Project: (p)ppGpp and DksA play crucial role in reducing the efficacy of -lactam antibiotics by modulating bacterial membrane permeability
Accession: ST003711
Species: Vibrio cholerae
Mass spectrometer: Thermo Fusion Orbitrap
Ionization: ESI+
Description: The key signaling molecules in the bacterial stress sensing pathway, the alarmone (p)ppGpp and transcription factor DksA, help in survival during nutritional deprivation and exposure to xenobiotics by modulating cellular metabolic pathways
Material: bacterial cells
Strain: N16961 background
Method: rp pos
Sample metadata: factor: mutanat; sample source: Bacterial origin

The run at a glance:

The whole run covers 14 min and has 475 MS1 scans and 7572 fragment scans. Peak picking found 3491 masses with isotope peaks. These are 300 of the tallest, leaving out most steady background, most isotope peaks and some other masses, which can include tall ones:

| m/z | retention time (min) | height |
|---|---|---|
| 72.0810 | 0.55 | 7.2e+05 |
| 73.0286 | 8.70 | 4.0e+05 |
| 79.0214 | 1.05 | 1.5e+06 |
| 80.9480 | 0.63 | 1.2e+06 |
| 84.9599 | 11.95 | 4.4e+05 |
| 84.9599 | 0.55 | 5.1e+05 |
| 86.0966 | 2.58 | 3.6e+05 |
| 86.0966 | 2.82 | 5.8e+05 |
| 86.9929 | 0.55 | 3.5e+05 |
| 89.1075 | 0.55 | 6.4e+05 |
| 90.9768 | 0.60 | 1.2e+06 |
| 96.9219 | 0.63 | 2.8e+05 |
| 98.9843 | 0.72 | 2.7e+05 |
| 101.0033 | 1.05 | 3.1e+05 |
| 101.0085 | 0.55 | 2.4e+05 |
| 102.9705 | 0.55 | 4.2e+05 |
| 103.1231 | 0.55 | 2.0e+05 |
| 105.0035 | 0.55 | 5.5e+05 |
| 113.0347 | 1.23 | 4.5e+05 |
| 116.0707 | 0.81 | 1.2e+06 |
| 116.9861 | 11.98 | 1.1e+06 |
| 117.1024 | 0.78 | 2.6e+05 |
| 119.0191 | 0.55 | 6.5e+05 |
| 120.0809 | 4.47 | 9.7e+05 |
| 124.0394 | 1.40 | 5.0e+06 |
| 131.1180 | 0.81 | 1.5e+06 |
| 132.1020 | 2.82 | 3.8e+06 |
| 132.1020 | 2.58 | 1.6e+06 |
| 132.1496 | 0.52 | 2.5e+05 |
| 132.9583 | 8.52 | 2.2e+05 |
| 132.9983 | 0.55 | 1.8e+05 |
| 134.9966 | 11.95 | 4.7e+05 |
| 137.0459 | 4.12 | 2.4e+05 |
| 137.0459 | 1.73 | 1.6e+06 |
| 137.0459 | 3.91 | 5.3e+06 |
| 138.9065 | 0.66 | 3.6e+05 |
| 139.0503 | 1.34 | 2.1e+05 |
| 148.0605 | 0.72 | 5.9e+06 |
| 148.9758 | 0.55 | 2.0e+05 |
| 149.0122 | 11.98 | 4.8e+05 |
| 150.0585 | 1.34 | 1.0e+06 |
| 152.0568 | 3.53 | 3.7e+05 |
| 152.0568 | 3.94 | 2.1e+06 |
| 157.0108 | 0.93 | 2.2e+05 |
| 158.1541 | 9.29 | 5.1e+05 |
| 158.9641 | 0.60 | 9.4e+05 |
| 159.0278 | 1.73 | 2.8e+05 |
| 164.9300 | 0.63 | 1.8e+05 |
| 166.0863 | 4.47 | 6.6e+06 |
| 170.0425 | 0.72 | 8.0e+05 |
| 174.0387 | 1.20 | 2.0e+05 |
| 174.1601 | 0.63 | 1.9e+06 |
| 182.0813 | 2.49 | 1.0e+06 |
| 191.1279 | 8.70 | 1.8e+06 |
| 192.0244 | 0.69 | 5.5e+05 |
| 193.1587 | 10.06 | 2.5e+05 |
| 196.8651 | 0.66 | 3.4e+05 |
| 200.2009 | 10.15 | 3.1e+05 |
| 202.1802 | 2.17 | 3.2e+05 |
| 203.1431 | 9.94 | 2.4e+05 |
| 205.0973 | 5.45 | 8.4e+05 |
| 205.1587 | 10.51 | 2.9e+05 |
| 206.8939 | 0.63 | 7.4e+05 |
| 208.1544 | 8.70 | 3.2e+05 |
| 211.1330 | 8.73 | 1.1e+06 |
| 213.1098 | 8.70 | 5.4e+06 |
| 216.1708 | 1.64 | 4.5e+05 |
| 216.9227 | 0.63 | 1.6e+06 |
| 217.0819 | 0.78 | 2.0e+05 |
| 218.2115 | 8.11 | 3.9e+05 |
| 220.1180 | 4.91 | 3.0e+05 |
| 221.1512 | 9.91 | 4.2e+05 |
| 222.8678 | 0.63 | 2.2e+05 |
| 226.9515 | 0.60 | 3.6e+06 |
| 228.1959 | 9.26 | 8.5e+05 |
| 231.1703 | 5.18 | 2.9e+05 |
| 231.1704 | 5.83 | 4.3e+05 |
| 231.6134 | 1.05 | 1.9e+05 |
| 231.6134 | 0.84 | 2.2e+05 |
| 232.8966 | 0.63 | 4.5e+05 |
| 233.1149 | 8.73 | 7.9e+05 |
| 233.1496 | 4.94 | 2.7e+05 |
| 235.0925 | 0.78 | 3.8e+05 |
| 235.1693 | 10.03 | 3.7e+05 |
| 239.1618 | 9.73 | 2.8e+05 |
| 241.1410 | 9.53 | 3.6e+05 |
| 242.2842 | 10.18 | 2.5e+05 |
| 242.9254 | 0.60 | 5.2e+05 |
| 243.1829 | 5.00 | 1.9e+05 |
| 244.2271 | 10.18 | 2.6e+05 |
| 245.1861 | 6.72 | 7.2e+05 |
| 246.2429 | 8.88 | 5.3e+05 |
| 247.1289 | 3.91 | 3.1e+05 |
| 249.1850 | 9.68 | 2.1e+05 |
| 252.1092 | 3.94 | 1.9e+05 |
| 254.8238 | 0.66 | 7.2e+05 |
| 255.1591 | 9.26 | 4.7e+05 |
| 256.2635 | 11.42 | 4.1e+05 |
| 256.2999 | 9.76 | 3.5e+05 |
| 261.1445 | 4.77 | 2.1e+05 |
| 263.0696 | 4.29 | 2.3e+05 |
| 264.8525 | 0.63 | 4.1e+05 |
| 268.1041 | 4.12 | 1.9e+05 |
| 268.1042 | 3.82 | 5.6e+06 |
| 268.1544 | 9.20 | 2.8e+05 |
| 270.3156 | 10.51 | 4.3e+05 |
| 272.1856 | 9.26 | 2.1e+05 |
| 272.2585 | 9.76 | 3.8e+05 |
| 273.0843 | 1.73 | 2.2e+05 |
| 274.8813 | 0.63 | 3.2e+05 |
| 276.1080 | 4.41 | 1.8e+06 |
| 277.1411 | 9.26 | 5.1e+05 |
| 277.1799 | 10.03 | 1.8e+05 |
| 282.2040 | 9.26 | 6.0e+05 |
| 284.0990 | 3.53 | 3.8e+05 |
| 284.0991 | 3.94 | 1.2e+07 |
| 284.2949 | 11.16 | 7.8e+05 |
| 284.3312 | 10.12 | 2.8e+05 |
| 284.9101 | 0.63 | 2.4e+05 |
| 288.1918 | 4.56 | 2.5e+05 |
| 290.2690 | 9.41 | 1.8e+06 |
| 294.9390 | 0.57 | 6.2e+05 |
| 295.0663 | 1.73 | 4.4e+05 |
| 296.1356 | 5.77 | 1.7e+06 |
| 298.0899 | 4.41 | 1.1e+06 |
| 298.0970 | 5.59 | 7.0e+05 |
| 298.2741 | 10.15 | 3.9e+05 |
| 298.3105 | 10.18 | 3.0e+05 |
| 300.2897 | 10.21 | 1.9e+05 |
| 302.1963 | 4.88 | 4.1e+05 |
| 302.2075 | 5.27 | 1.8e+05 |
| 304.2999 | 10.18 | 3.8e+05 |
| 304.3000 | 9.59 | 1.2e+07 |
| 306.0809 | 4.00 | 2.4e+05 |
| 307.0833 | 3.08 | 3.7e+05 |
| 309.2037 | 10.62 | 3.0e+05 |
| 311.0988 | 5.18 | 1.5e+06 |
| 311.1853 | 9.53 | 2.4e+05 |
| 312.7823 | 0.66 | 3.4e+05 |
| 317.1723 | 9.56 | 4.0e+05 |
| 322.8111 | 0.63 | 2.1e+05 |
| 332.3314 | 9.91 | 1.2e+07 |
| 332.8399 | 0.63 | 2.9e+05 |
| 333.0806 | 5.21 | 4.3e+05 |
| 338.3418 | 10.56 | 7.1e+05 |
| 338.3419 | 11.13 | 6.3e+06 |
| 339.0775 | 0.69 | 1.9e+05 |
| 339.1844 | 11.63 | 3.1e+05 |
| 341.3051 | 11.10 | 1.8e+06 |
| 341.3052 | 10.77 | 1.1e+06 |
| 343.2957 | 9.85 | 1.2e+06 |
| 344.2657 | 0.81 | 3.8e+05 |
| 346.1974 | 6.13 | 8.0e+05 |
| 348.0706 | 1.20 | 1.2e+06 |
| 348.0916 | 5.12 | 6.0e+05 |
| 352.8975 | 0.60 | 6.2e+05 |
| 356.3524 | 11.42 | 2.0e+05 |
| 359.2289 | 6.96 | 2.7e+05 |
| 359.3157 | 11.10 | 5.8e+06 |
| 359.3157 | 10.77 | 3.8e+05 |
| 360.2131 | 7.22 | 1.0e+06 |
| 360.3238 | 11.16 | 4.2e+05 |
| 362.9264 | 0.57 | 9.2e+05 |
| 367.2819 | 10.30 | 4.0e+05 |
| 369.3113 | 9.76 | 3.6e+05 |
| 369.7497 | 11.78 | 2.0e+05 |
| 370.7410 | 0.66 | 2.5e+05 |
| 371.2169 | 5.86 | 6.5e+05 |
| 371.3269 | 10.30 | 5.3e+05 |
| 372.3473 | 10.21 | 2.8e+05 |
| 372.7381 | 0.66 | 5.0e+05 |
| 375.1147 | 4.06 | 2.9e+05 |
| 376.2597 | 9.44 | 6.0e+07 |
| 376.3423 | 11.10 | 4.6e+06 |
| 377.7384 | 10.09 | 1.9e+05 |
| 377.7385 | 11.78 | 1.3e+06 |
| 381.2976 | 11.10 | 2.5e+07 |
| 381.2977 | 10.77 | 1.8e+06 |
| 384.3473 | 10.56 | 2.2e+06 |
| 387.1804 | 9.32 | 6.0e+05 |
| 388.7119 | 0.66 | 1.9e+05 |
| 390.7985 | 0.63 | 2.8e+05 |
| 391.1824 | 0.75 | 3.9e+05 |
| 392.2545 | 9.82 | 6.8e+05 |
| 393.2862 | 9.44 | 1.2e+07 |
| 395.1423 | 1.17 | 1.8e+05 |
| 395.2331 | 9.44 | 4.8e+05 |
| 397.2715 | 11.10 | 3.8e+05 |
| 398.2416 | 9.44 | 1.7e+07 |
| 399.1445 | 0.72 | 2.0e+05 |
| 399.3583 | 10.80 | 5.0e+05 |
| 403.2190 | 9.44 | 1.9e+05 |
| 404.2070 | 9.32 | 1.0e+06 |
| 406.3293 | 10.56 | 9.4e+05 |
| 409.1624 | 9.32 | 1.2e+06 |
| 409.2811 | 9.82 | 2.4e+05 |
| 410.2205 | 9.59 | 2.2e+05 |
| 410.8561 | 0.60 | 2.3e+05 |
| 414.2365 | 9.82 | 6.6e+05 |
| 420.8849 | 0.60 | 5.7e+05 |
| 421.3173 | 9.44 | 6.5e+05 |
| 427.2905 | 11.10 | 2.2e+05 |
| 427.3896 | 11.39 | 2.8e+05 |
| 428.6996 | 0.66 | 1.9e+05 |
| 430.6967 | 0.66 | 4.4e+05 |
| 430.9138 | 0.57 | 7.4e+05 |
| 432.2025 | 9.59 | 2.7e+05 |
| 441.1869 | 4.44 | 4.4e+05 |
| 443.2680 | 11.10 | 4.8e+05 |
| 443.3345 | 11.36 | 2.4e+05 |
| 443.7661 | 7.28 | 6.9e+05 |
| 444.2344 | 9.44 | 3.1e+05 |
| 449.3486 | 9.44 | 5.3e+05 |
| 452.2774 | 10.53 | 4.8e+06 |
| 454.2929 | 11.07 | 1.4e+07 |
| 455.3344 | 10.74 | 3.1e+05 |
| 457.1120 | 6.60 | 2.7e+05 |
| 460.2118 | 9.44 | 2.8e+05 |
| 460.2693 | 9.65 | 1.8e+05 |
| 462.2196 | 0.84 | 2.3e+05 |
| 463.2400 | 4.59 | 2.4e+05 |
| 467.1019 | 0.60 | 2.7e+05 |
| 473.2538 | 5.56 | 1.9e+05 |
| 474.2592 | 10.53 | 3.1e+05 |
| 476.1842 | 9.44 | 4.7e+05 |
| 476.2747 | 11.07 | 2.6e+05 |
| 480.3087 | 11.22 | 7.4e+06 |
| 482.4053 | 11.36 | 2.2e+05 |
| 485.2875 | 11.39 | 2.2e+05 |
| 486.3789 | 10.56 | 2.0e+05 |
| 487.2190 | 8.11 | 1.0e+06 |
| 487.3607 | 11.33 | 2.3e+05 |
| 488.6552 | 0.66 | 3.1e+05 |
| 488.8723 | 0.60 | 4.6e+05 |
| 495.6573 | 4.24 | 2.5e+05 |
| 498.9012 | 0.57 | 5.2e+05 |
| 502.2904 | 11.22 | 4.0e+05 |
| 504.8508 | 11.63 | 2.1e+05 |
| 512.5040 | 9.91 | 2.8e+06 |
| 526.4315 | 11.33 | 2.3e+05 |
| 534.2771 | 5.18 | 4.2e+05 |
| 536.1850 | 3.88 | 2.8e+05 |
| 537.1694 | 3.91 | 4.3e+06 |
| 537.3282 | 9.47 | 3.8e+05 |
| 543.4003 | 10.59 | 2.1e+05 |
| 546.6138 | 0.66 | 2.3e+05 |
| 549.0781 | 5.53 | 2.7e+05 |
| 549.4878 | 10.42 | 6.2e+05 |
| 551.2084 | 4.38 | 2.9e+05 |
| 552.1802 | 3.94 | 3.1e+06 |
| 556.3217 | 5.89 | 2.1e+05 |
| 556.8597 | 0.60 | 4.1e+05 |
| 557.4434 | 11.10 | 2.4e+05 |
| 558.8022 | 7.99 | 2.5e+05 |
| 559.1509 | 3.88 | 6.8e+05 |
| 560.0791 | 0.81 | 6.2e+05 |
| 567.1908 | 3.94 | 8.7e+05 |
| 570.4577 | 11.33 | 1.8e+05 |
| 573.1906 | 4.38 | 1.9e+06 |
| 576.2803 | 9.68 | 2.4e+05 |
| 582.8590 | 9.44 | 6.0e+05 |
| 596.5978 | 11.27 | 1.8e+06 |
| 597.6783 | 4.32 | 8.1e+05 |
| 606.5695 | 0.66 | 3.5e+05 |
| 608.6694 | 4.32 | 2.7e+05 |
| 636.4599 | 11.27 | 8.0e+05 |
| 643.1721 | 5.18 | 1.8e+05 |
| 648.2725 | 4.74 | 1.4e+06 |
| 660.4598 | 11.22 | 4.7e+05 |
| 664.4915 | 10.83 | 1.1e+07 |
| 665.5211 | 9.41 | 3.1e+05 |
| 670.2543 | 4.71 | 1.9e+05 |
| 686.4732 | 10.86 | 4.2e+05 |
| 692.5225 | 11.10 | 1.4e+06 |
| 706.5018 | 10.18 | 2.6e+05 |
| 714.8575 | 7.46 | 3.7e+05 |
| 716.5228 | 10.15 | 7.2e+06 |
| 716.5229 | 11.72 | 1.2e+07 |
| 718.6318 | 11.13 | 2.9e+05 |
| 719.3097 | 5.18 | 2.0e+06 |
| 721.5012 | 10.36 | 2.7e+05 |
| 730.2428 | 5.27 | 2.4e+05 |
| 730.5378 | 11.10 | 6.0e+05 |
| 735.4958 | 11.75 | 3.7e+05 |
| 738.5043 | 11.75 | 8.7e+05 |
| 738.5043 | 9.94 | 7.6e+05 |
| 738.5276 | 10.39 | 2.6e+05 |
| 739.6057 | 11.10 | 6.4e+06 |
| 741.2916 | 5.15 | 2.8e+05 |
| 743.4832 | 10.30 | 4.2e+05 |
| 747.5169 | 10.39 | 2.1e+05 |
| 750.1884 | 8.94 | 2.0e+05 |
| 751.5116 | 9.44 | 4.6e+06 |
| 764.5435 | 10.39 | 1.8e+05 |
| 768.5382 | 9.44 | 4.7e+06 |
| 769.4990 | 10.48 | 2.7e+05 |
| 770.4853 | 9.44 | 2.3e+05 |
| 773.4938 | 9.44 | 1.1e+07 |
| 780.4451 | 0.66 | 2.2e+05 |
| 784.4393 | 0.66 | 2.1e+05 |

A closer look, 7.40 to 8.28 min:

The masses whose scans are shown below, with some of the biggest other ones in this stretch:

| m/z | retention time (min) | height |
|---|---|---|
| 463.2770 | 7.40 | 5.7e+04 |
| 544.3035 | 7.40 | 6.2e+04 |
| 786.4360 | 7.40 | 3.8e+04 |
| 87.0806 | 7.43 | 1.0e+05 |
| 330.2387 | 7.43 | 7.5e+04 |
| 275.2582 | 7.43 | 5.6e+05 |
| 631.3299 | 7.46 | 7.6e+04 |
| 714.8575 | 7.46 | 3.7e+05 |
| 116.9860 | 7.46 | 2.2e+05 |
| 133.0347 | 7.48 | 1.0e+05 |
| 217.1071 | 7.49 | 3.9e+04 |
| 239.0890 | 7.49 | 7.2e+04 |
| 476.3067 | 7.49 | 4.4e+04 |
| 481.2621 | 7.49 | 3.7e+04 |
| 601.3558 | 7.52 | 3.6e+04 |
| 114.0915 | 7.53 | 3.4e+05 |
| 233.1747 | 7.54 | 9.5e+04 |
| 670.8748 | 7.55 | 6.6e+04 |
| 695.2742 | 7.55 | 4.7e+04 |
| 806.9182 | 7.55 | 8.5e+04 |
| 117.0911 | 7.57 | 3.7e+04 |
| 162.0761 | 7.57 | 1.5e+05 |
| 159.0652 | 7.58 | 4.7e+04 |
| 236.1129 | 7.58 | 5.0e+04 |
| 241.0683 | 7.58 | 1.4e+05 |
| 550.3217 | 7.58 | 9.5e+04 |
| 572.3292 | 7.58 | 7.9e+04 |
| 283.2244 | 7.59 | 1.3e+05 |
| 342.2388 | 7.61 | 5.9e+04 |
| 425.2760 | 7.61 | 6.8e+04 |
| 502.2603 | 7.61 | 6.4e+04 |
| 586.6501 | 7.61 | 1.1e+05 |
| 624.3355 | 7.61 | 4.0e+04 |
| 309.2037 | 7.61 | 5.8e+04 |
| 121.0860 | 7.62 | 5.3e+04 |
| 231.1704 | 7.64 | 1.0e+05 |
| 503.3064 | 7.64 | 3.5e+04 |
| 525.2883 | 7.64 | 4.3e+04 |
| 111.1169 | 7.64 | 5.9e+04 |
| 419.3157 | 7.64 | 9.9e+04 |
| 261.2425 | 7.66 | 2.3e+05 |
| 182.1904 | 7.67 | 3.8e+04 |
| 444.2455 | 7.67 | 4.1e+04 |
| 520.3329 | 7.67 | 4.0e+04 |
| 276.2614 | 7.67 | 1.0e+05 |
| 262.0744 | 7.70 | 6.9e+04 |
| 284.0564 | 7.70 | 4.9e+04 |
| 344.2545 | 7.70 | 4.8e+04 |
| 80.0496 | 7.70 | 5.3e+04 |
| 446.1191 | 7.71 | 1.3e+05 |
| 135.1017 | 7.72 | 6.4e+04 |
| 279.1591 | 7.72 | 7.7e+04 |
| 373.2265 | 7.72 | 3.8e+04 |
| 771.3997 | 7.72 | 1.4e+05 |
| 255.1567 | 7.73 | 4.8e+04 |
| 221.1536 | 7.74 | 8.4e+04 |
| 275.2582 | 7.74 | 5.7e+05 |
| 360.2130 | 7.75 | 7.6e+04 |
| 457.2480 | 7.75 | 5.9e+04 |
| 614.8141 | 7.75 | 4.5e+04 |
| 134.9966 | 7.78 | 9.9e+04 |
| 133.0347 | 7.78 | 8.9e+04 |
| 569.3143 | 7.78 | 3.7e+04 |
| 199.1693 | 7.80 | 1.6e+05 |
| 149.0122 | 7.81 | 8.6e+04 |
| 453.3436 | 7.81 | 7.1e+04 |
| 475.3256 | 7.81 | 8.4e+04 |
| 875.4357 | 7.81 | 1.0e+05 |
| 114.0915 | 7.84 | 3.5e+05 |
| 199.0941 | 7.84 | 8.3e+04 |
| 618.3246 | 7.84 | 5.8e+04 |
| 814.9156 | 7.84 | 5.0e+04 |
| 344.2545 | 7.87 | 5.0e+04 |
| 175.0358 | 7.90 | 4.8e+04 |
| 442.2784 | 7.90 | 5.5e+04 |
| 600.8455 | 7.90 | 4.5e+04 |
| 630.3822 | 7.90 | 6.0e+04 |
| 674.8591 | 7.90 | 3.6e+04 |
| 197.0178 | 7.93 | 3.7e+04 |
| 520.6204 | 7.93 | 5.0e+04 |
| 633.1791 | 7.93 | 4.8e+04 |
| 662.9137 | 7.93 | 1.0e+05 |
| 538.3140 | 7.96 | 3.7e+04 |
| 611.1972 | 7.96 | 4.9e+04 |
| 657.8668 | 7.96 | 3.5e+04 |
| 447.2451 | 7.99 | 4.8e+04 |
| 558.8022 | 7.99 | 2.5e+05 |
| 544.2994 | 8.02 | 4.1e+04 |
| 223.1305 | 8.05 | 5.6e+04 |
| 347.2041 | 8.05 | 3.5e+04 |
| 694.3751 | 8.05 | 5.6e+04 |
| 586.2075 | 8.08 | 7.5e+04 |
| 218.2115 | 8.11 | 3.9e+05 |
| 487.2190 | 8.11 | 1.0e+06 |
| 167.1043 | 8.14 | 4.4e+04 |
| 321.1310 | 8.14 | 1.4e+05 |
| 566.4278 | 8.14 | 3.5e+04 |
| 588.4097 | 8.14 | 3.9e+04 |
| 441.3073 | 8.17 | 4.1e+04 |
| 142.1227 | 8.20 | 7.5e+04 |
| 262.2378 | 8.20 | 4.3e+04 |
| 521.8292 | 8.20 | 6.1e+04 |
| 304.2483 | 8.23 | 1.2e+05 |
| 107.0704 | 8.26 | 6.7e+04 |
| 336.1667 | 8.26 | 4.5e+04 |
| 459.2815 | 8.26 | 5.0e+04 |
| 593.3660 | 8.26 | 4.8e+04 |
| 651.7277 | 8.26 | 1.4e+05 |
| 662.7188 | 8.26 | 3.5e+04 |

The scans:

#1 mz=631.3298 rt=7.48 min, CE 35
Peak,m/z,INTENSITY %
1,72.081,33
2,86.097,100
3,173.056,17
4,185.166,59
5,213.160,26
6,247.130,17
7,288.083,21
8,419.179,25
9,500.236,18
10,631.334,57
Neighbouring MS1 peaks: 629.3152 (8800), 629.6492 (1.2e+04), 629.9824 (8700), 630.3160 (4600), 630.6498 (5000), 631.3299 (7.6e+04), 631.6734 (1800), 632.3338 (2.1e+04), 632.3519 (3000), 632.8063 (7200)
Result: C27H47N6O11+; most likely C27H46N6O11 as [M+H]+. No structure assigned. Class: Carboxylic acids and derivatives.
Assigned peaks: 72.081 C4H10N+ | 86.097 C5H12N+ | 173.056 C6H9N2O4+ | 185.166 C10H21N2O+ | 213.160 C11H21N2O2+ | 247.130 C10H19N2O5+ | 288.083 C10H14N3O7+ | 419.179 C16H27N4O9+ | 500.236 C21H34N5O9+ | 631.334 C27H47N6O11+ (precursor)

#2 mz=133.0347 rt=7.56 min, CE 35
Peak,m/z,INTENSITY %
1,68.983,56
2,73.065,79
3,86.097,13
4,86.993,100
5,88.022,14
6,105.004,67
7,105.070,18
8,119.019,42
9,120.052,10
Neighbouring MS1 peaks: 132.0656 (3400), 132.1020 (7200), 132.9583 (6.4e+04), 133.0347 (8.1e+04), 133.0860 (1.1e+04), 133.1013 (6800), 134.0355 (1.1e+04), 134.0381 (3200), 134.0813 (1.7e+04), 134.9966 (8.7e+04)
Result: Reads as magnesium adduct ion (MgC3H9O4+). The spectrum may be mixed.

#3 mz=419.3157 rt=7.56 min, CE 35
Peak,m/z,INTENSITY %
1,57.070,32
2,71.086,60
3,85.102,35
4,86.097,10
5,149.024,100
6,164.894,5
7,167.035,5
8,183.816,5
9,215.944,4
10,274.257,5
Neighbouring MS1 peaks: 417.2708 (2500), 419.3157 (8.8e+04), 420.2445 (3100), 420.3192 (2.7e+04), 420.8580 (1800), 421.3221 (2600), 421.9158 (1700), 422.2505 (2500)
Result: Candidate ion formulas, none certain: C26H43O4+, score 0.89. The first would be C26H42O4 as [M+H]+. If C26H43O4+: fragment formulas: 167.035 C8H7O4+, 149.024 C8H5O3+, 85.102 C6H13+, 71.086 C5H11+, 57.070 C4H9+. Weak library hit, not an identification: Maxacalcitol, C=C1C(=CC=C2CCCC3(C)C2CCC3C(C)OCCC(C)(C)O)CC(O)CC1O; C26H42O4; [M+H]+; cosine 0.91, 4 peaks.

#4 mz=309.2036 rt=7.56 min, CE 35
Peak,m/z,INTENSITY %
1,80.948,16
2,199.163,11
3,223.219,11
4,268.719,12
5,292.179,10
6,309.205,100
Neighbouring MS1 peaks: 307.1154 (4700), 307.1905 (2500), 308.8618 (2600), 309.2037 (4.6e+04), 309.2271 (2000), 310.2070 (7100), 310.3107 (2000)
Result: The ion is C16H30NaO4+. This ion alone may not settle the call.

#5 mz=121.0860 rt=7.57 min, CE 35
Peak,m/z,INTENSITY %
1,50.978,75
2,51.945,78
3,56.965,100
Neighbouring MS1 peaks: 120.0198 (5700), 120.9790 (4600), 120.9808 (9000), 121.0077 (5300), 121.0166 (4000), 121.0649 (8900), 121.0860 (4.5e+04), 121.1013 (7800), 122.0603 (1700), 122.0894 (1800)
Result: Best ion formula, uncertain: C5H13O3+. Some main peaks are unassigned, so the spectrum may be mixed.

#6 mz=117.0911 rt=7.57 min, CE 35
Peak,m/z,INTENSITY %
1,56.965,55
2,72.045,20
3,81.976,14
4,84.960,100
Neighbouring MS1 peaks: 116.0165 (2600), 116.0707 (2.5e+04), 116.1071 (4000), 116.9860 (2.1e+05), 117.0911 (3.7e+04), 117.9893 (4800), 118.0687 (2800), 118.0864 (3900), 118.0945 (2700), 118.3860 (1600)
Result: Best ion formula, uncertain: C6H13O2+. May be an in-source fragment. Some main peaks are unassigned, so the spectrum may be mixed. The spectrum may be mixed.

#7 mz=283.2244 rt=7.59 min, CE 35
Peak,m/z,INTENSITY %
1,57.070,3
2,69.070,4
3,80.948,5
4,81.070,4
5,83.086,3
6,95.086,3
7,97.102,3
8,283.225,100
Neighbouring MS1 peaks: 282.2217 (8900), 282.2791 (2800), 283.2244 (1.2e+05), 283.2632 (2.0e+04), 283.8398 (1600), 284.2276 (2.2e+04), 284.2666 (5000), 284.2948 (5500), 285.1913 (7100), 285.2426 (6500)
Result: C15H32NaO3+; most likely C15H32O3 as [M+Na]+. No structure assigned. Class: Organooxygen compounds. This ion alone may not settle the call.
Assigned peaks: 57.070 C4H9+ | 69.070 C5H9+ | 81.070 C6H9+ | 83.086 C6H11+ | 95.086 C7H11+ | 97.102 C7H13+ | 283.225 C15H32NaO3+ (precursor)

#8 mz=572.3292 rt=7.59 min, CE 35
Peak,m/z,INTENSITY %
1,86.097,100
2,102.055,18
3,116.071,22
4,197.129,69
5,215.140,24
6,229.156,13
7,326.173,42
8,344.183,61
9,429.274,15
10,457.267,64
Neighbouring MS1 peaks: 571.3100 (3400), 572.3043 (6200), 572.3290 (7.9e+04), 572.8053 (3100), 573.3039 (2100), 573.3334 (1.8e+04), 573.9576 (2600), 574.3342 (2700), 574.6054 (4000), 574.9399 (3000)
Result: C26H46N5O9+; most likely C26H45N5O9 as [M+H]+. No structure assigned. Class: Polypeptides.
Assigned peaks: 86.097 C5H12N+ | 102.055 C4H8NO2+ | 116.071 C5H10NO2+ | 197.129 C10H17N2O2+ | 215.140 C10H19N2O3+ | 229.156 C11H21N2O3+ | 326.173 C15H24N3O5+ | 344.183 C15H26N3O6+ | 429.274 C20H37N4O6+ | 457.267 C21H37N4O7+

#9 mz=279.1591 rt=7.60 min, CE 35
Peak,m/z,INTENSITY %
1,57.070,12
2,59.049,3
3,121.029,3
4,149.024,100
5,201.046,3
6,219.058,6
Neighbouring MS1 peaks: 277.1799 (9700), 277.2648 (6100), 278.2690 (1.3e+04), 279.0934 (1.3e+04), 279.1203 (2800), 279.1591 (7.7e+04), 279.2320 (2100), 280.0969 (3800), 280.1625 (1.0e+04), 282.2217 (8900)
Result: [M+H]+ of C16H22O4; probably Dibutyl phthalate, CCCCOC(=O)c1ccccc1C(=O)OCCCC or a near isomer. Class: Benzene and substituted derivatives.
Assigned peaks: 57.070 C4H9+ | 149.024 C8H5O3+

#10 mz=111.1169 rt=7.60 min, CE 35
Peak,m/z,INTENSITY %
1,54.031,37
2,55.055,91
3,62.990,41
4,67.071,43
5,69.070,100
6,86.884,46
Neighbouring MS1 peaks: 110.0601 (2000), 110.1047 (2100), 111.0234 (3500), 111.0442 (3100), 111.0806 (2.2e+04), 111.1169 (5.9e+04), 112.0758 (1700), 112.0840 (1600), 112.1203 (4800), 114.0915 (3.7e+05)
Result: The ion is C8H15+.
Possible structures (probability): 1-Octen-3-ol, C=CC(O)CCCCC as [M+H-H2O]+: 28% | 1-methyl-2-propan-2-ylcyclobutene, CC1=C(C(C)C)CC1 as [M+H]+: 3% | 6-methylhepta-1,4-diene, C=CCC=CC(C)C as [M+H]+: 3% | something else: 66%
Assigned peaks: 55.055 C4H7+ | 69.070 C5H9+

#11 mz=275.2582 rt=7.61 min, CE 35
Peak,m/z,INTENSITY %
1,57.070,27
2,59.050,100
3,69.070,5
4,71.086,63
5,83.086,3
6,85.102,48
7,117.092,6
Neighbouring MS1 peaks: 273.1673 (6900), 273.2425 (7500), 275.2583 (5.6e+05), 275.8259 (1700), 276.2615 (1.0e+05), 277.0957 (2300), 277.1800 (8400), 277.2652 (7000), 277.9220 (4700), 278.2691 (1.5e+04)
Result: C16H35O3+; most likely C16H34O3 as [M+H]+. No structure assigned.
Possible structures for C16H34O3 [M+H]+ (probability): 1-(1-decoxypropan-2-yloxy)propan-2-ol, CCCCCCCCCCOCC(C)OCC(C)O: 11% | CC(C)CCCC(C)CCOCC(C)OCC(C)O (in silico): 8% | something else: 81%
Assigned peaks: 57.070 C4H9+ | 59.050 C3H7O+ | 69.070 C5H9+ | 71.086 C5H11+ | 85.102 C6H13+ | 117.092 C6H13O2+

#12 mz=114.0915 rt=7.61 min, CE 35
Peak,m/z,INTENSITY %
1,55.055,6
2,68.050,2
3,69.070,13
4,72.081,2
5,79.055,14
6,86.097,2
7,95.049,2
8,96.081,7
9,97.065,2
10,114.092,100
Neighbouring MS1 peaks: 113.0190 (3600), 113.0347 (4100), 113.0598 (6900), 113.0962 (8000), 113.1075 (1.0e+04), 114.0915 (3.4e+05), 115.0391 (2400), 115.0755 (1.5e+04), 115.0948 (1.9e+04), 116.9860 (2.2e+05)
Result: The ion is C6H12NO+.
Assigned peaks: 55.055 C4H7+ | 68.050 C4H6N+ | 69.070 C5H9+ | 72.081 C4H10N+ | 79.055 C6H7+ | 86.097 C5H12N+ | 96.081 C6H10N+ | 97.065 C6H9O+ | 114.092 C6H12NO+ (precursor)

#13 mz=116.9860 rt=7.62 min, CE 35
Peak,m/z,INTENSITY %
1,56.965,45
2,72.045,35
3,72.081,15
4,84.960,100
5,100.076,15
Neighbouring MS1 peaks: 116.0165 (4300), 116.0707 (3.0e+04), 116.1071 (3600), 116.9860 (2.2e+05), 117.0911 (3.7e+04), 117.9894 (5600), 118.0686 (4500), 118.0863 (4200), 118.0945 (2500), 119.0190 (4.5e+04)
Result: Likely inorganic or metal-containing ion.

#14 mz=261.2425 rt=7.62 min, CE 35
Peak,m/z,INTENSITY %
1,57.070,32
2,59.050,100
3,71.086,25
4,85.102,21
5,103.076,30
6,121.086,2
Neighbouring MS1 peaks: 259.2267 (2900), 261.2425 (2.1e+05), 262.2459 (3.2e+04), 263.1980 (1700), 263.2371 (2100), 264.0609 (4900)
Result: C15H33O3+; most likely C15H32O3 as [M+H]+. No structure assigned. Class: Organooxygen compounds.
Possible structures for C15H32O3 [M+H]+ (probability): 1-[2-(2-methoxyethoxy)ethoxy]decane, CCCCCCCCCCOCCOCCOC: 45% | something else: 55%
Assigned peaks: 57.070 C4H9+ | 59.050 C3H7O+ | 71.086 C5H11+ | 85.102 C6H13+ | 103.076 C5H11O2+

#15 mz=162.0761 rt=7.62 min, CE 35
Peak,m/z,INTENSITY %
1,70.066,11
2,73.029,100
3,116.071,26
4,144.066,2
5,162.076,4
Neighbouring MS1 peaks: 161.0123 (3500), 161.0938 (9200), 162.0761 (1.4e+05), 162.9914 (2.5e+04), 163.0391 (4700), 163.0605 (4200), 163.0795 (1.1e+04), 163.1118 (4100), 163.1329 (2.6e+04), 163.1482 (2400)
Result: The ion is C6H12NO4+.
Assigned peaks: 70.066 C4H8N+ | 73.029 C3H5O2+ | 116.071 C5H10NO2+ | 162.076 C6H12NO4+ (precursor)

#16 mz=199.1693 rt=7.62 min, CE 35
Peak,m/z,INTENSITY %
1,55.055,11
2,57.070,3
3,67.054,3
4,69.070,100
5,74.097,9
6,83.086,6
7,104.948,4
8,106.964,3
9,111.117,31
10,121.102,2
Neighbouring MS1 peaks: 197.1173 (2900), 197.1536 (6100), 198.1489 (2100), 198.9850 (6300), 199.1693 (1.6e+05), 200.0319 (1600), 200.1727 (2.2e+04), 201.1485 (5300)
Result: The ion is C12H23O2+.
Assigned peaks: 55.055 C4H7+ | 69.070 C5H9+ | 83.086 C6H11+ | 111.117 C8H15+

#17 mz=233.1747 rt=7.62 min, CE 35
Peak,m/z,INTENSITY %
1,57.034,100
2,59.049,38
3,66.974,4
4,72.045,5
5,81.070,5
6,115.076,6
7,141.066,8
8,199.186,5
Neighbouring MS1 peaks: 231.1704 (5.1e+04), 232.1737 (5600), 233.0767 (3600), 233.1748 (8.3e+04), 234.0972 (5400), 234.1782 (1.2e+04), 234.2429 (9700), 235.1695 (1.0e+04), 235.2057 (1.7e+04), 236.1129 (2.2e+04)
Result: The ion is C12H25O4+.
Possible structures (probability): C=CCOCC(C)OCC(C)OCC(C)O as [M+H]+: 5% | Tetrapropylene glycol, CC(O)COC(C)COC(C)COC(C)CO as [M+H-H2O]+: 5% | something else: 90%
Assigned peaks: 57.034 C3H5O+ | 59.049 C3H7O+ | 81.070 C6H9+ | 115.076 C6H11O2+

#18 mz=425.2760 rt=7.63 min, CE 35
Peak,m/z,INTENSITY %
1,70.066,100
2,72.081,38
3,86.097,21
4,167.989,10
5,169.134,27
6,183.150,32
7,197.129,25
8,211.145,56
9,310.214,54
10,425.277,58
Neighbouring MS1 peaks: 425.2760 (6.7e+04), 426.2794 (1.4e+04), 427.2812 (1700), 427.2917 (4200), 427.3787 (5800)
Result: C21H37N4O5+; most likely C21H36N4O5 as [M+H]+. No structure assigned.
Possible structures for C21H36N4O5 [M+H]+ (probability): CC(C)CC(N)C(=O)N1CCCC1C(=O)NC(C(=O)N1CCCC1C(=O)O)C(C)C (in silico): 11% | CCC(C)C(N)C(=O)N1CCCC1C(=O)NC(C(=O)N1CCCC1C(=O)O)C(C)C (in silico): 3% | something else: 86%
Assigned peaks: 70.066 C4H8N+ | 72.081 C4H10N+ | 86.097 C5H12N+ | 169.134 C9H17N2O+ | 183.150 C10H19N2O+ | 197.129 C10H17N2O2+ | 211.145 C11H19N2O2+ | 310.214 C16H28N3O3+ | 425.277 C21H37N4O5+ (precursor)

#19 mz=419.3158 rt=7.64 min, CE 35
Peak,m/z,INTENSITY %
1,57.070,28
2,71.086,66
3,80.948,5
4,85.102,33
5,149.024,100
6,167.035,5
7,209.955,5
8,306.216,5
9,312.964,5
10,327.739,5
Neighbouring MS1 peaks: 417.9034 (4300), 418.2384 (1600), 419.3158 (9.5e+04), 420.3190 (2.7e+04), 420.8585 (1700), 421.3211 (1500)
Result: Best formula C26H42O4 as [M+H]+; not identified further.
Assigned peaks: 57.070 C4H9+ | 71.086 C5H11+ | 85.102 C6H13+ | 149.024 C8H5O3+ | 167.035 C8H7O4+

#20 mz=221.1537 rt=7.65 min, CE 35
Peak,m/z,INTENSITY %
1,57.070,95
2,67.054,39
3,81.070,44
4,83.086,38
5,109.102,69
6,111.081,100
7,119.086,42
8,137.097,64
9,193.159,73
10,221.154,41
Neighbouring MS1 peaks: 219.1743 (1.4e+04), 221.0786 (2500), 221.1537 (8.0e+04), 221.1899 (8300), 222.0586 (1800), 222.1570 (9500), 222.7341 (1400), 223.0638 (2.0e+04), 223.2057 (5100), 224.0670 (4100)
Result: The ion is C14H21O2+.
Assigned peaks: 57.070 C4H9+ | 67.054 C5H7+ | 81.070 C6H9+ | 83.086 C6H11+ | 109.102 C8H13+ | 111.081 C7H11O+ | 119.086 C9H11+ | 137.097 C9H13O+ | 193.159 C13H21O+ | 221.154 C14H21O2+ (precursor)

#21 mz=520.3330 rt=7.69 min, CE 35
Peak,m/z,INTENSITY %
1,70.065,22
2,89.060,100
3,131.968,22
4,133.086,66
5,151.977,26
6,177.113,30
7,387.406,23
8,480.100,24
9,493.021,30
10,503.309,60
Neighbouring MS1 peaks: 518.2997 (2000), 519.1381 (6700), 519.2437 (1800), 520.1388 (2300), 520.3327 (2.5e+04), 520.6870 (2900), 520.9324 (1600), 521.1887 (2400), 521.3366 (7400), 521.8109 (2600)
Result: The ion is C22H50NO12+.
Assigned peaks: 89.060 C4H9O2+ | 133.086 C6H13O3+ | 177.113 C8H17O4+ | 503.309 C22H47O12+

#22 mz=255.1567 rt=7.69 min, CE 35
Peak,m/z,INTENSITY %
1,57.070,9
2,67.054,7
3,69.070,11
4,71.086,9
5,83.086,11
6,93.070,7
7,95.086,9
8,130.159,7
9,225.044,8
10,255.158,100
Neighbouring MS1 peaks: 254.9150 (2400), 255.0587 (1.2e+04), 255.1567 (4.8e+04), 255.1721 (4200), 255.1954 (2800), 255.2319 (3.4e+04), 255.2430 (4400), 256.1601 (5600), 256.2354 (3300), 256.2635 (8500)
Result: The ion is C12H24NaO4+. This ion alone may not settle the call.
Assigned peaks: 57.070 C4H9+ | 67.054 C5H7+ | 69.070 C5H9+ | 71.086 C5H11+ | 83.086 C6H11+ | 93.070 C7H9+ | 95.086 C7H11+ | 255.158 C12H24NaO4+ (precursor)

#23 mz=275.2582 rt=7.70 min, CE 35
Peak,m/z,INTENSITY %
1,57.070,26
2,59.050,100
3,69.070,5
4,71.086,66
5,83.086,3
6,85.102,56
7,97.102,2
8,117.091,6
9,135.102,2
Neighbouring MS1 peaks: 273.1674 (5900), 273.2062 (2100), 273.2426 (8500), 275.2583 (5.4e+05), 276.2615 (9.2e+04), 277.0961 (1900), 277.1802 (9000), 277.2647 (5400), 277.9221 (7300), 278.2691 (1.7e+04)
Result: C16H35O3+; most likely C16H34O3 as [M+H]+. No structure assigned.
Possible structures for C16H34O3 [M+H]+ (probability): 1-(1-decoxypropan-2-yloxy)propan-2-ol, CCCCCCCCCCOCC(C)OCC(C)O: 11% | CC(C)CCCC(C)CCOCC(C)OCC(C)O (in silico): 8% | something else: 81%
Assigned peaks: 57.070 C4H9+ | 59.050 C3H7O+ | 69.070 C5H9+ | 71.086 C5H11+ | 85.102 C6H13+ | 117.091 C6H13O2+

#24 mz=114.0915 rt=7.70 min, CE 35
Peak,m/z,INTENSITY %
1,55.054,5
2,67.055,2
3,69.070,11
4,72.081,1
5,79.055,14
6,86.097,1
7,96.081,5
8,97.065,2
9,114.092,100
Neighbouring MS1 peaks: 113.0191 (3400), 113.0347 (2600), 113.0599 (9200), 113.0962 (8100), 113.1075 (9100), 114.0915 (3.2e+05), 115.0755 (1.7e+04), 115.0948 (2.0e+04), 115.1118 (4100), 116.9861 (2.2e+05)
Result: The ion is C6H12NO+.
Assigned peaks: 55.054 C4H7+ | 67.055 C5H7+ | 69.070 C5H9+ | 72.081 C4H10N+ | 79.055 C6H7+ | 86.097 C5H12N+ | 96.081 C6H10N+ | 97.065 C6H9O+ | 114.092 C6H12NO+ (precursor)

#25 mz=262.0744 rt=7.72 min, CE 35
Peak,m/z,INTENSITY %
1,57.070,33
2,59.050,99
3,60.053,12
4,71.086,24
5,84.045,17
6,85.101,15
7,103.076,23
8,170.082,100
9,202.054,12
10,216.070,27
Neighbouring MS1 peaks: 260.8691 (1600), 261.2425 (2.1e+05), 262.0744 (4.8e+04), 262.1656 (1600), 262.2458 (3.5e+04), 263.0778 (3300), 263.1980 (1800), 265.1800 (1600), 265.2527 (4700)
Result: The ion is C10H16NO5S+. Class: Carboxylic acids and derivatives.
Assigned peaks: 57.070 C4H9+ | 59.050 C3H7O+ | 71.086 C5H11+ | 84.045 C4H6NO+ | 85.101 C6H13+ | 103.076 C5H11O2+ | 170.082 C8H12NO3+ | 202.054 C8H12NO3S+ | 216.070 C9H14NO3S+

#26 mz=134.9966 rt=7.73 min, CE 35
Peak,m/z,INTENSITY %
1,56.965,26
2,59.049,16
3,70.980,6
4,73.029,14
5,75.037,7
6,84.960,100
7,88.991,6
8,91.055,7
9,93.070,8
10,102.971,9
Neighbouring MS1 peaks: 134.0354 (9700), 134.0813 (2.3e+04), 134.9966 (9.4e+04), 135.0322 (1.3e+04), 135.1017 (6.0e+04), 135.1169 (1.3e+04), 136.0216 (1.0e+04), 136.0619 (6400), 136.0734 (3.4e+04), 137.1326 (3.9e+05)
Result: Reads as calcium adduct ion (CaC2H7O4+).

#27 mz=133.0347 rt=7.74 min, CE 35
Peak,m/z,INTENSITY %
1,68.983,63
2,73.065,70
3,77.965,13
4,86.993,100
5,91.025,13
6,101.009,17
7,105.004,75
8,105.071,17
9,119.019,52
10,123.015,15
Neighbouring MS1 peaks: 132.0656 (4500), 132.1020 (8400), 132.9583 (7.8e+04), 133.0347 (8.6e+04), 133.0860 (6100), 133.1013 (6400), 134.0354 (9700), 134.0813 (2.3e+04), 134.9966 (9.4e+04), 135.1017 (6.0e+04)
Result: Reads as magnesium adduct ion (MgC3H9O4+). The spectrum may be mixed.

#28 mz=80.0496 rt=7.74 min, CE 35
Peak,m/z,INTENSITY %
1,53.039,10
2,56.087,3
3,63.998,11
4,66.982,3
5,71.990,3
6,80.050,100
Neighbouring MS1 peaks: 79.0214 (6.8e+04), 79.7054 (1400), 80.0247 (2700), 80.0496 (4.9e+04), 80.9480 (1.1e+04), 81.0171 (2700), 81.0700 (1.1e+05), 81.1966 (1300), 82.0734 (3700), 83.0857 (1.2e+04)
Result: Best ion formula, uncertain: C5H6N+.

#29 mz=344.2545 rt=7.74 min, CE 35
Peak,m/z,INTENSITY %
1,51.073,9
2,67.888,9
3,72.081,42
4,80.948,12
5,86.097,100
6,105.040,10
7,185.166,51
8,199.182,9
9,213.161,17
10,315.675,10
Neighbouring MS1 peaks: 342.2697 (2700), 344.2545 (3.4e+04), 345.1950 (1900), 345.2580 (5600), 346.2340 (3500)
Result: C17H34N3O4+; most likely C17H33N3O4 as [M+H]+. No structure assigned. Class: Polypeptides.
Possible structures for C17H33N3O4 [M+H]+ (probability): Val-Ile-Ile, CCC(C)C(NC(=O)C(NC(=O)C(N)C(C)C)C(C)CC)C(=O)O: 6% | Val-Ile-Leu, CCC(C)C(NC(=O)C(N)C(C)C)C(=O)NC(CC(C)C)C(=O)O: 4% | Val-Leu-Ile, CCC(C)C(NC(=O)C(CC(C)C)NC(=O)C(N)C(C)C)C(=O)O: 3% | something else: 87%
Assigned peaks: 72.081 C4H10N+ | 86.097 C5H12N+ | 185.166 C10H21N2O+ | 199.182 C11H23N2O+ | 213.161 C11H21N2O2+

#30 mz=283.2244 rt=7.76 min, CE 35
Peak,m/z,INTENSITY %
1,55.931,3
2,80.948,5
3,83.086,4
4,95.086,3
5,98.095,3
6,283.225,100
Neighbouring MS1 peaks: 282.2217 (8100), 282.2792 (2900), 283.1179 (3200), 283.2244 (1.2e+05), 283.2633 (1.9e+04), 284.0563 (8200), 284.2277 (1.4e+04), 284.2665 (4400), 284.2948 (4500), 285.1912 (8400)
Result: The ion is C15H32NaO3+. This ion alone may not settle the call.

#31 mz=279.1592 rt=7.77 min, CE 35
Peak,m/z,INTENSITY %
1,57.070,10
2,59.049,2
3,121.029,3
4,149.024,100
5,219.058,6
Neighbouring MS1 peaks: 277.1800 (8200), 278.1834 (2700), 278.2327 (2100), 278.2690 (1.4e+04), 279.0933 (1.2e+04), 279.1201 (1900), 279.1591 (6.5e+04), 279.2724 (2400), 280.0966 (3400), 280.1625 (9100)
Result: [M+H]+ of C16H22O4; probably Dibutyl phthalate, CCCCOC(=O)c1ccccc1C(=O)OCCCC or a near isomer. Class: Benzene and substituted derivatives.
Assigned peaks: 57.070 C4H9+ | 149.024 C8H5O3+

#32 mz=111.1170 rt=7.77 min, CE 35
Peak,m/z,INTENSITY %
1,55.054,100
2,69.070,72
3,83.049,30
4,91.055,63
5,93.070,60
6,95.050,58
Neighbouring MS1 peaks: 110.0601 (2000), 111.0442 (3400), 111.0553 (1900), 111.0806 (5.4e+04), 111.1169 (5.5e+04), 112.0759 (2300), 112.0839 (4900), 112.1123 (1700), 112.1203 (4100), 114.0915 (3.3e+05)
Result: The ion is C8H15+. The spectrum may be mixed.

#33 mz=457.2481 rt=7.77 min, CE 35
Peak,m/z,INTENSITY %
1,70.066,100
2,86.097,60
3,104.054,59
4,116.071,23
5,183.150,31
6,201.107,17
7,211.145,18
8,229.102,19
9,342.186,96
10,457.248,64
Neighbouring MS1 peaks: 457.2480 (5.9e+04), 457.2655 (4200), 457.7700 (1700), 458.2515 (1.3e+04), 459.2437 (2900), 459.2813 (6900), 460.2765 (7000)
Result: C21H37N4O5S+; most likely C21H36N4O5S as [M+H]+. No structure assigned. Class: Polypeptides.
Possible structures for C21H36N4O5S [M+H]+ (probability): CSCCC(N)C(=O)N1CCCC1C(=O)NC(CC(C)C)C(=O)N1CCCC1C(=O)O (in silico): 9% | CCC(C)C(NC(=O)C1CCCN1C(=O)C(N)CCSC)C(=O)N1CCCC1C(=O)O (in silico): 5% | something else: 86%
Assigned peaks: 70.066 C4H8N+ | 86.097 C5H12N+ | 104.054 C4H10NS+ | 116.071 C5H10NO2+ | 183.150 C10H19N2O+ | 201.107 C9H17N2OS+ | 211.145 C11H19N2O2+ | 342.186 C16H28N3O3S+ | 457.248 C21H37N4O5S+ (precursor)

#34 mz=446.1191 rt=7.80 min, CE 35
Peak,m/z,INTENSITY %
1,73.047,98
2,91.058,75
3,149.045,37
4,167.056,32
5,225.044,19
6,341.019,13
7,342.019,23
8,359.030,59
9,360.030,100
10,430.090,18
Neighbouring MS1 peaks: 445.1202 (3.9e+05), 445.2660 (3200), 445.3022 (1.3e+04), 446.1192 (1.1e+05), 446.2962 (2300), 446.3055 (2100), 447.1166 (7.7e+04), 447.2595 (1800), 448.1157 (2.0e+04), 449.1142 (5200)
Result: Likely siloxane background ion.

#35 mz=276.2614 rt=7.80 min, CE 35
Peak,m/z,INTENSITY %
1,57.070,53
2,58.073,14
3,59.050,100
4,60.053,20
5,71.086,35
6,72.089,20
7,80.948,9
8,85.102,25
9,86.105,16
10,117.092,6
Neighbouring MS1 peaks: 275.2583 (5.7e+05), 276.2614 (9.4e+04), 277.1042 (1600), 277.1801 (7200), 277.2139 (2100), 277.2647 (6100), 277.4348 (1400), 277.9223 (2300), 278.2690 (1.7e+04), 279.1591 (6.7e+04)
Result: C16H35O3+; most likely C16H34O3 as [M+H]+. No structure assigned. The selected precursor is its M+1 isotope peak.

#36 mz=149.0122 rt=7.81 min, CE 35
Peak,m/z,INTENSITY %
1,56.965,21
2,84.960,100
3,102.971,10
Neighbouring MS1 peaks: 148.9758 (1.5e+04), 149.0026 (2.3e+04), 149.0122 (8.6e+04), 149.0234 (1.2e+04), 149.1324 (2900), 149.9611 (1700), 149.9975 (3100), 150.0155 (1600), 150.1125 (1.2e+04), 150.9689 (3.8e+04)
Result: Reads as calcium adduct ion (CaC3H9O4+).

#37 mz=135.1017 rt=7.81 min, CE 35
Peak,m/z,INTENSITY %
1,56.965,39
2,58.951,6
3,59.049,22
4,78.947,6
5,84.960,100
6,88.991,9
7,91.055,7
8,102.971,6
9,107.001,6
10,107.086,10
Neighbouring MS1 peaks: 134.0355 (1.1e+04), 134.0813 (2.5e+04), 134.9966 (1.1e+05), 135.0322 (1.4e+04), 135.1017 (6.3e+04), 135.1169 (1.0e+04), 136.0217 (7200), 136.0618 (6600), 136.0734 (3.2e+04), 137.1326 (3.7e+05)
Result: Best ion formula, uncertain: C6H15O3+. Some main peaks are unassigned, so the spectrum may be mixed. The spectrum may be mixed.

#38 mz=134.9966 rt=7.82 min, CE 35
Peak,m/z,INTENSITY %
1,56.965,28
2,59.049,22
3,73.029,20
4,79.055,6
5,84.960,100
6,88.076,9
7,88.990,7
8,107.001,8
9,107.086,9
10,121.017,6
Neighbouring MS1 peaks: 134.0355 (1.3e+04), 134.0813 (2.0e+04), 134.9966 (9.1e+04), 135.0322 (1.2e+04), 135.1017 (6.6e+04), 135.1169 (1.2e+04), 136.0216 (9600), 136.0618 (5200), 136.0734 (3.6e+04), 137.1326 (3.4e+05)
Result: Likely metal adduct ion. The spectrum may be mixed.

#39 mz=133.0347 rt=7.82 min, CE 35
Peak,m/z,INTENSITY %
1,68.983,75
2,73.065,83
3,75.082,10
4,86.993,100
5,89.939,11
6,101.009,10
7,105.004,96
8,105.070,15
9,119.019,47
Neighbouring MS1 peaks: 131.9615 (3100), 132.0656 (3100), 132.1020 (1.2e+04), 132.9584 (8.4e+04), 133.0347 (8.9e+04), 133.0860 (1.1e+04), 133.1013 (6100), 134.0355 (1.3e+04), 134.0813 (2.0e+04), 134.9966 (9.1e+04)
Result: Reads as magnesium adduct ion (MgC3H9O4+). The spectrum may be mixed.

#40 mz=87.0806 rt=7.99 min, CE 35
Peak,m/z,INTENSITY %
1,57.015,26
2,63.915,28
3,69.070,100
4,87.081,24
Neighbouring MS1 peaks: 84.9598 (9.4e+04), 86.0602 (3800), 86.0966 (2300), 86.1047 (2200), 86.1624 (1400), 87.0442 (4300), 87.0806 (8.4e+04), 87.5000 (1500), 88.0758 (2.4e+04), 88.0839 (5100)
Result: The ion is C5H11O+.
Possible structures for C5H10O [M+H]+ (probability): Cyclopentanol, OC1CCCC1: 33% | 2-methyl-3-buten-2-ol, C=CC(C)(C)O: 5% | 3-Methyl-3-buten-2-ol, (R)-, C=C(C)C(C)O: 3% | something else: 59%
Assigned peaks: 69.070 C5H9+ | 87.081 C5H11O+ (precursor)

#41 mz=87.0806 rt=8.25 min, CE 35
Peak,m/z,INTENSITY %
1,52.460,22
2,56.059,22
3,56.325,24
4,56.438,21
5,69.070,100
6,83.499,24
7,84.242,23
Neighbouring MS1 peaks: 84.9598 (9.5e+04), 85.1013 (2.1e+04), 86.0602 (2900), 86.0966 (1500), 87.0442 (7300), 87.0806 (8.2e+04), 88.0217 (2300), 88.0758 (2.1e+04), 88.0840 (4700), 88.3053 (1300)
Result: The ion is C5H11O+. Some main peaks are unassigned, so the spectrum may be mixed.

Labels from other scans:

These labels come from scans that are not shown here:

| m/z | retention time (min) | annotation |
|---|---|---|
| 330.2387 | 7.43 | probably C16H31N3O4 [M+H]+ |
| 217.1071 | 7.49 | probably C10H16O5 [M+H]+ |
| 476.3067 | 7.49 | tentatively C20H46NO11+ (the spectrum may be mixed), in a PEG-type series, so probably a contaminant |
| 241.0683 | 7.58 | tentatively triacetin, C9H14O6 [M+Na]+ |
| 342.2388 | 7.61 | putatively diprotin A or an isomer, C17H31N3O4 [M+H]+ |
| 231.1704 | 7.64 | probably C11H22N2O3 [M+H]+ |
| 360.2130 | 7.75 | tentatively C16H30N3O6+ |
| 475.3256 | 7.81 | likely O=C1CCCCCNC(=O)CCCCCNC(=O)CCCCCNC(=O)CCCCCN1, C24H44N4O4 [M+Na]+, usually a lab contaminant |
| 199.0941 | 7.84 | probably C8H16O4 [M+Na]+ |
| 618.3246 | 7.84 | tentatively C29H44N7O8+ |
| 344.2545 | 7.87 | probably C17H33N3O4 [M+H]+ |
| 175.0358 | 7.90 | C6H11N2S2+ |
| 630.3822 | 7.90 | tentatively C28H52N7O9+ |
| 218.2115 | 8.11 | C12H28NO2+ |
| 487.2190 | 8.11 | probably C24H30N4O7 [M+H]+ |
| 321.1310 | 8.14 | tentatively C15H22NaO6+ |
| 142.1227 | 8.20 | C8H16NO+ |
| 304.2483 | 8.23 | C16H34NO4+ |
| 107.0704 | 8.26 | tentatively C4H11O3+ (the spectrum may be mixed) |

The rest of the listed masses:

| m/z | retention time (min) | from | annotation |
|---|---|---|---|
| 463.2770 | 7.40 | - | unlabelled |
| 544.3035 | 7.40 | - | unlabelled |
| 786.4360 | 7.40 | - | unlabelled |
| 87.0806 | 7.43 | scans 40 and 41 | C5H11O+ |
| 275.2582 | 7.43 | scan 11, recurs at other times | probably C16H34O3 [M+H]+ (perhaps background, or a peak's tail) |
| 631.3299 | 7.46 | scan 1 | probably C27H46N6O11 [M+H]+ |
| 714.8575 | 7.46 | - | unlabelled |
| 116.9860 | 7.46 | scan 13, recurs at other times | probably an inorganic or metal-containing ion (perhaps background, or a peak's tail) |
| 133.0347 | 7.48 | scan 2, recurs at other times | probably a magnesium adduct ion (perhaps background, or a peak's tail) |
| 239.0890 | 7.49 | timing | probably [M+Na]+ of the molecule that gives 217.1071 (C10H16O5) |
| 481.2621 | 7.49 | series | probably a PEG-type polymer or detergent, in a series with steps of C2H4O |
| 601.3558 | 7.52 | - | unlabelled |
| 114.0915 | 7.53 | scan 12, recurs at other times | C6H12NO+ (perhaps background, or a peak's tail) |
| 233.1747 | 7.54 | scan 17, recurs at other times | C12H25O4+ (perhaps background, or a peak's tail) |
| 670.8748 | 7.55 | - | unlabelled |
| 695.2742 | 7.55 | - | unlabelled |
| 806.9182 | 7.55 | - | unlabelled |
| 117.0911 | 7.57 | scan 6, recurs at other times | tentatively C6H13O2+ (the spectrum may be mixed) (perhaps background, or a peak's tail) |
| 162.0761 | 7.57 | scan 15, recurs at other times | C6H12NO4+ (perhaps background, or a peak's tail) |
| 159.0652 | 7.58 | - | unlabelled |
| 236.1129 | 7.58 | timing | probably [M+NH4]+ of the molecule that gives 241.0683 (tentatively triacetin) |
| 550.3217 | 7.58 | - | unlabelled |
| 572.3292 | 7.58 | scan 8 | probably C26H45N5O9 [M+H]+ |
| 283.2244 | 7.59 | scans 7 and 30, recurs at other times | probably C15H32O3 [M+Na]+ (perhaps background, or a peak's tail) |
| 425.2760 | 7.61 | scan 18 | probably C21H36N4O5 [M+H]+ |
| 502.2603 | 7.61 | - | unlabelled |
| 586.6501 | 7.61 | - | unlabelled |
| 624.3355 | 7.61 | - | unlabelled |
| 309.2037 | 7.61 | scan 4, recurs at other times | probably C16H30NaO4+ (perhaps background, or a peak's tail) |
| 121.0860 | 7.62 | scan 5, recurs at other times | tentatively C5H13O3+ (the spectrum may be mixed) (perhaps background, or a peak's tail) |
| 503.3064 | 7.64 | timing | probably [M+H]+ of the molecule that gives 520.3329 (C22H46O12), in a PEG-type series, so probably a contaminant |
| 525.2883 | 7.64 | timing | probably [M+Na]+ of the molecule that gives 520.3329 (C22H46O12), in a PEG-type series, so probably a contaminant |
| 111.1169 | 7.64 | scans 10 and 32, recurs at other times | C8H15+ (perhaps background, or a peak's tail) |
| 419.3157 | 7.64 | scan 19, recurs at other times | probably C26H42O4 [M+H]+ (perhaps background, or a peak's tail) |
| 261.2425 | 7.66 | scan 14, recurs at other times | probably C15H32O3 [M+H]+ (perhaps background, or a peak's tail) |
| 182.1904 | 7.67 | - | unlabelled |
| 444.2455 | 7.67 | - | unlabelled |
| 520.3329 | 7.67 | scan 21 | C22H50NO12+, which with 503.3064 and 525.2883 fits [M+NH4]+ of C22H46O12, in a PEG-type series, so probably a contaminant |
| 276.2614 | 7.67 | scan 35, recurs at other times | perhaps an isotope peak of C16H35O3+ (perhaps background, or a peak's tail) |
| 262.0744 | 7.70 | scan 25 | C10H16NO5S+ |
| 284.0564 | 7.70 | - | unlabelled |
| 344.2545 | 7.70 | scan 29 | probably C17H33N3O4 [M+H]+ |
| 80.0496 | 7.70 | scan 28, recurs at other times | tentatively C5H6N+ (perhaps background, or a peak's tail) |
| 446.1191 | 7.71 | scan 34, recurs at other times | probably a siloxane background ion (perhaps background, or a peak's tail) |
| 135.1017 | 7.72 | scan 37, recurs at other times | tentatively C6H15O3+ (the spectrum may be mixed) (perhaps background, or a peak's tail) |
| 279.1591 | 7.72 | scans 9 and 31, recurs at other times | likely Dibutyl phthalate or an isomer, C16H22O4 [M+H]+, usually a lab contaminant (perhaps background, or a peak's tail) |
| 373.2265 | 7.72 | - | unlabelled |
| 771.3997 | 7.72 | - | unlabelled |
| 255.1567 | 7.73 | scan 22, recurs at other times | probably C12H24NaO4+ (perhaps background, or a peak's tail) |
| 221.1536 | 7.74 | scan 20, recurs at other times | C14H21O2+ (perhaps background, or a peak's tail) |
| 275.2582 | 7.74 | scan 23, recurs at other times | probably C16H34O3 [M+H]+ (perhaps background, or a peak's tail) |
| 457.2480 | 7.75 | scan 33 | probably C21H36N4O5S [M+H]+ |
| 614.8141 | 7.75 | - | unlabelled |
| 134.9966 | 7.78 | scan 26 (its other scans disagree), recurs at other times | probably a calcium adduct ion (perhaps background, or a peak's tail) |
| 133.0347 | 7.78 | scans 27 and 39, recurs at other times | probably a magnesium adduct ion (perhaps background, or a peak's tail) |
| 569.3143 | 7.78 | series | probably a PEG-type polymer or detergent, in a series with steps of C2H4O |
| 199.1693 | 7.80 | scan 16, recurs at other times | C12H23O2+ (perhaps background, or a peak's tail) |
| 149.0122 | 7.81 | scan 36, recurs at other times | probably a calcium adduct ion (perhaps background, or a peak's tail) |
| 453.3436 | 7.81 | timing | probably [M+H]+ of the molecule that gives 475.3256 (likely O=C1CCCCCNC(=O)CCCCCNC(=O)CCCCCNC(=O)CCCCCN1), usually a lab contaminant |
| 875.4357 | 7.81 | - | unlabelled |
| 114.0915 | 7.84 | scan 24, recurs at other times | C6H12NO+ (perhaps background, or a peak's tail) |
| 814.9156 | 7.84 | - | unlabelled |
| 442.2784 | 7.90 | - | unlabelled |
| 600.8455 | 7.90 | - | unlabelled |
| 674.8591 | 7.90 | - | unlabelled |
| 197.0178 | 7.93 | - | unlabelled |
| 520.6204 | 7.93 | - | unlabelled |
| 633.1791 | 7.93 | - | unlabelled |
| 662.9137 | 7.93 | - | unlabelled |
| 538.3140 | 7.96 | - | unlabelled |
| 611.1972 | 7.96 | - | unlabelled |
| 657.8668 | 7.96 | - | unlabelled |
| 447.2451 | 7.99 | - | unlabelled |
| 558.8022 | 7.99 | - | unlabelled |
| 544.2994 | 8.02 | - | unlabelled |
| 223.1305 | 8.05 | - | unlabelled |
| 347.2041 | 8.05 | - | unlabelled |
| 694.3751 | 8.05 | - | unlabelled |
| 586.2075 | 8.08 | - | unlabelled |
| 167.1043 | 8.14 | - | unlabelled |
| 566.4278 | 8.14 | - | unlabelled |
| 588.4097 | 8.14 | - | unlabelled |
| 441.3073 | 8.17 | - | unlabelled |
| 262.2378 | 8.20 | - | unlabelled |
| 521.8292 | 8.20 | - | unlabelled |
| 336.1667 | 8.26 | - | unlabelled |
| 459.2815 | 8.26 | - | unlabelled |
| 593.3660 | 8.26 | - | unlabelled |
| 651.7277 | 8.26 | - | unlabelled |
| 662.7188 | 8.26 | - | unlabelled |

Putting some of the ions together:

- At 7.49 min, 2 masses probably come from one molecule, C10H16O5: 217.1071 [M+H]+ and 239.0890 [M+Na]+.
- At 7.58 min, 2 masses probably come from one molecule, tentatively triacetin (C9H14O6): 241.0683 [M+Na]+ and 236.1129 [M+NH4]+.
- At 7.67 min, 3 masses probably come from one molecule, C22H46O12, in a PEG-type series, so probably a contaminant: 520.3329 [M+NH4]+, 503.3064 [M+H]+ and 525.2883 [M+Na]+.
- At 7.81 min, 2 masses probably come from one molecule, likely O=C1CCCCCNC(=O)CCCCCNC(=O)CCCCCNC(=O)CCCCCN1 (C24H44N4O4), usually a lab contaminant: 475.3256 [M+Na]+ and 453.3436 [M+H]+.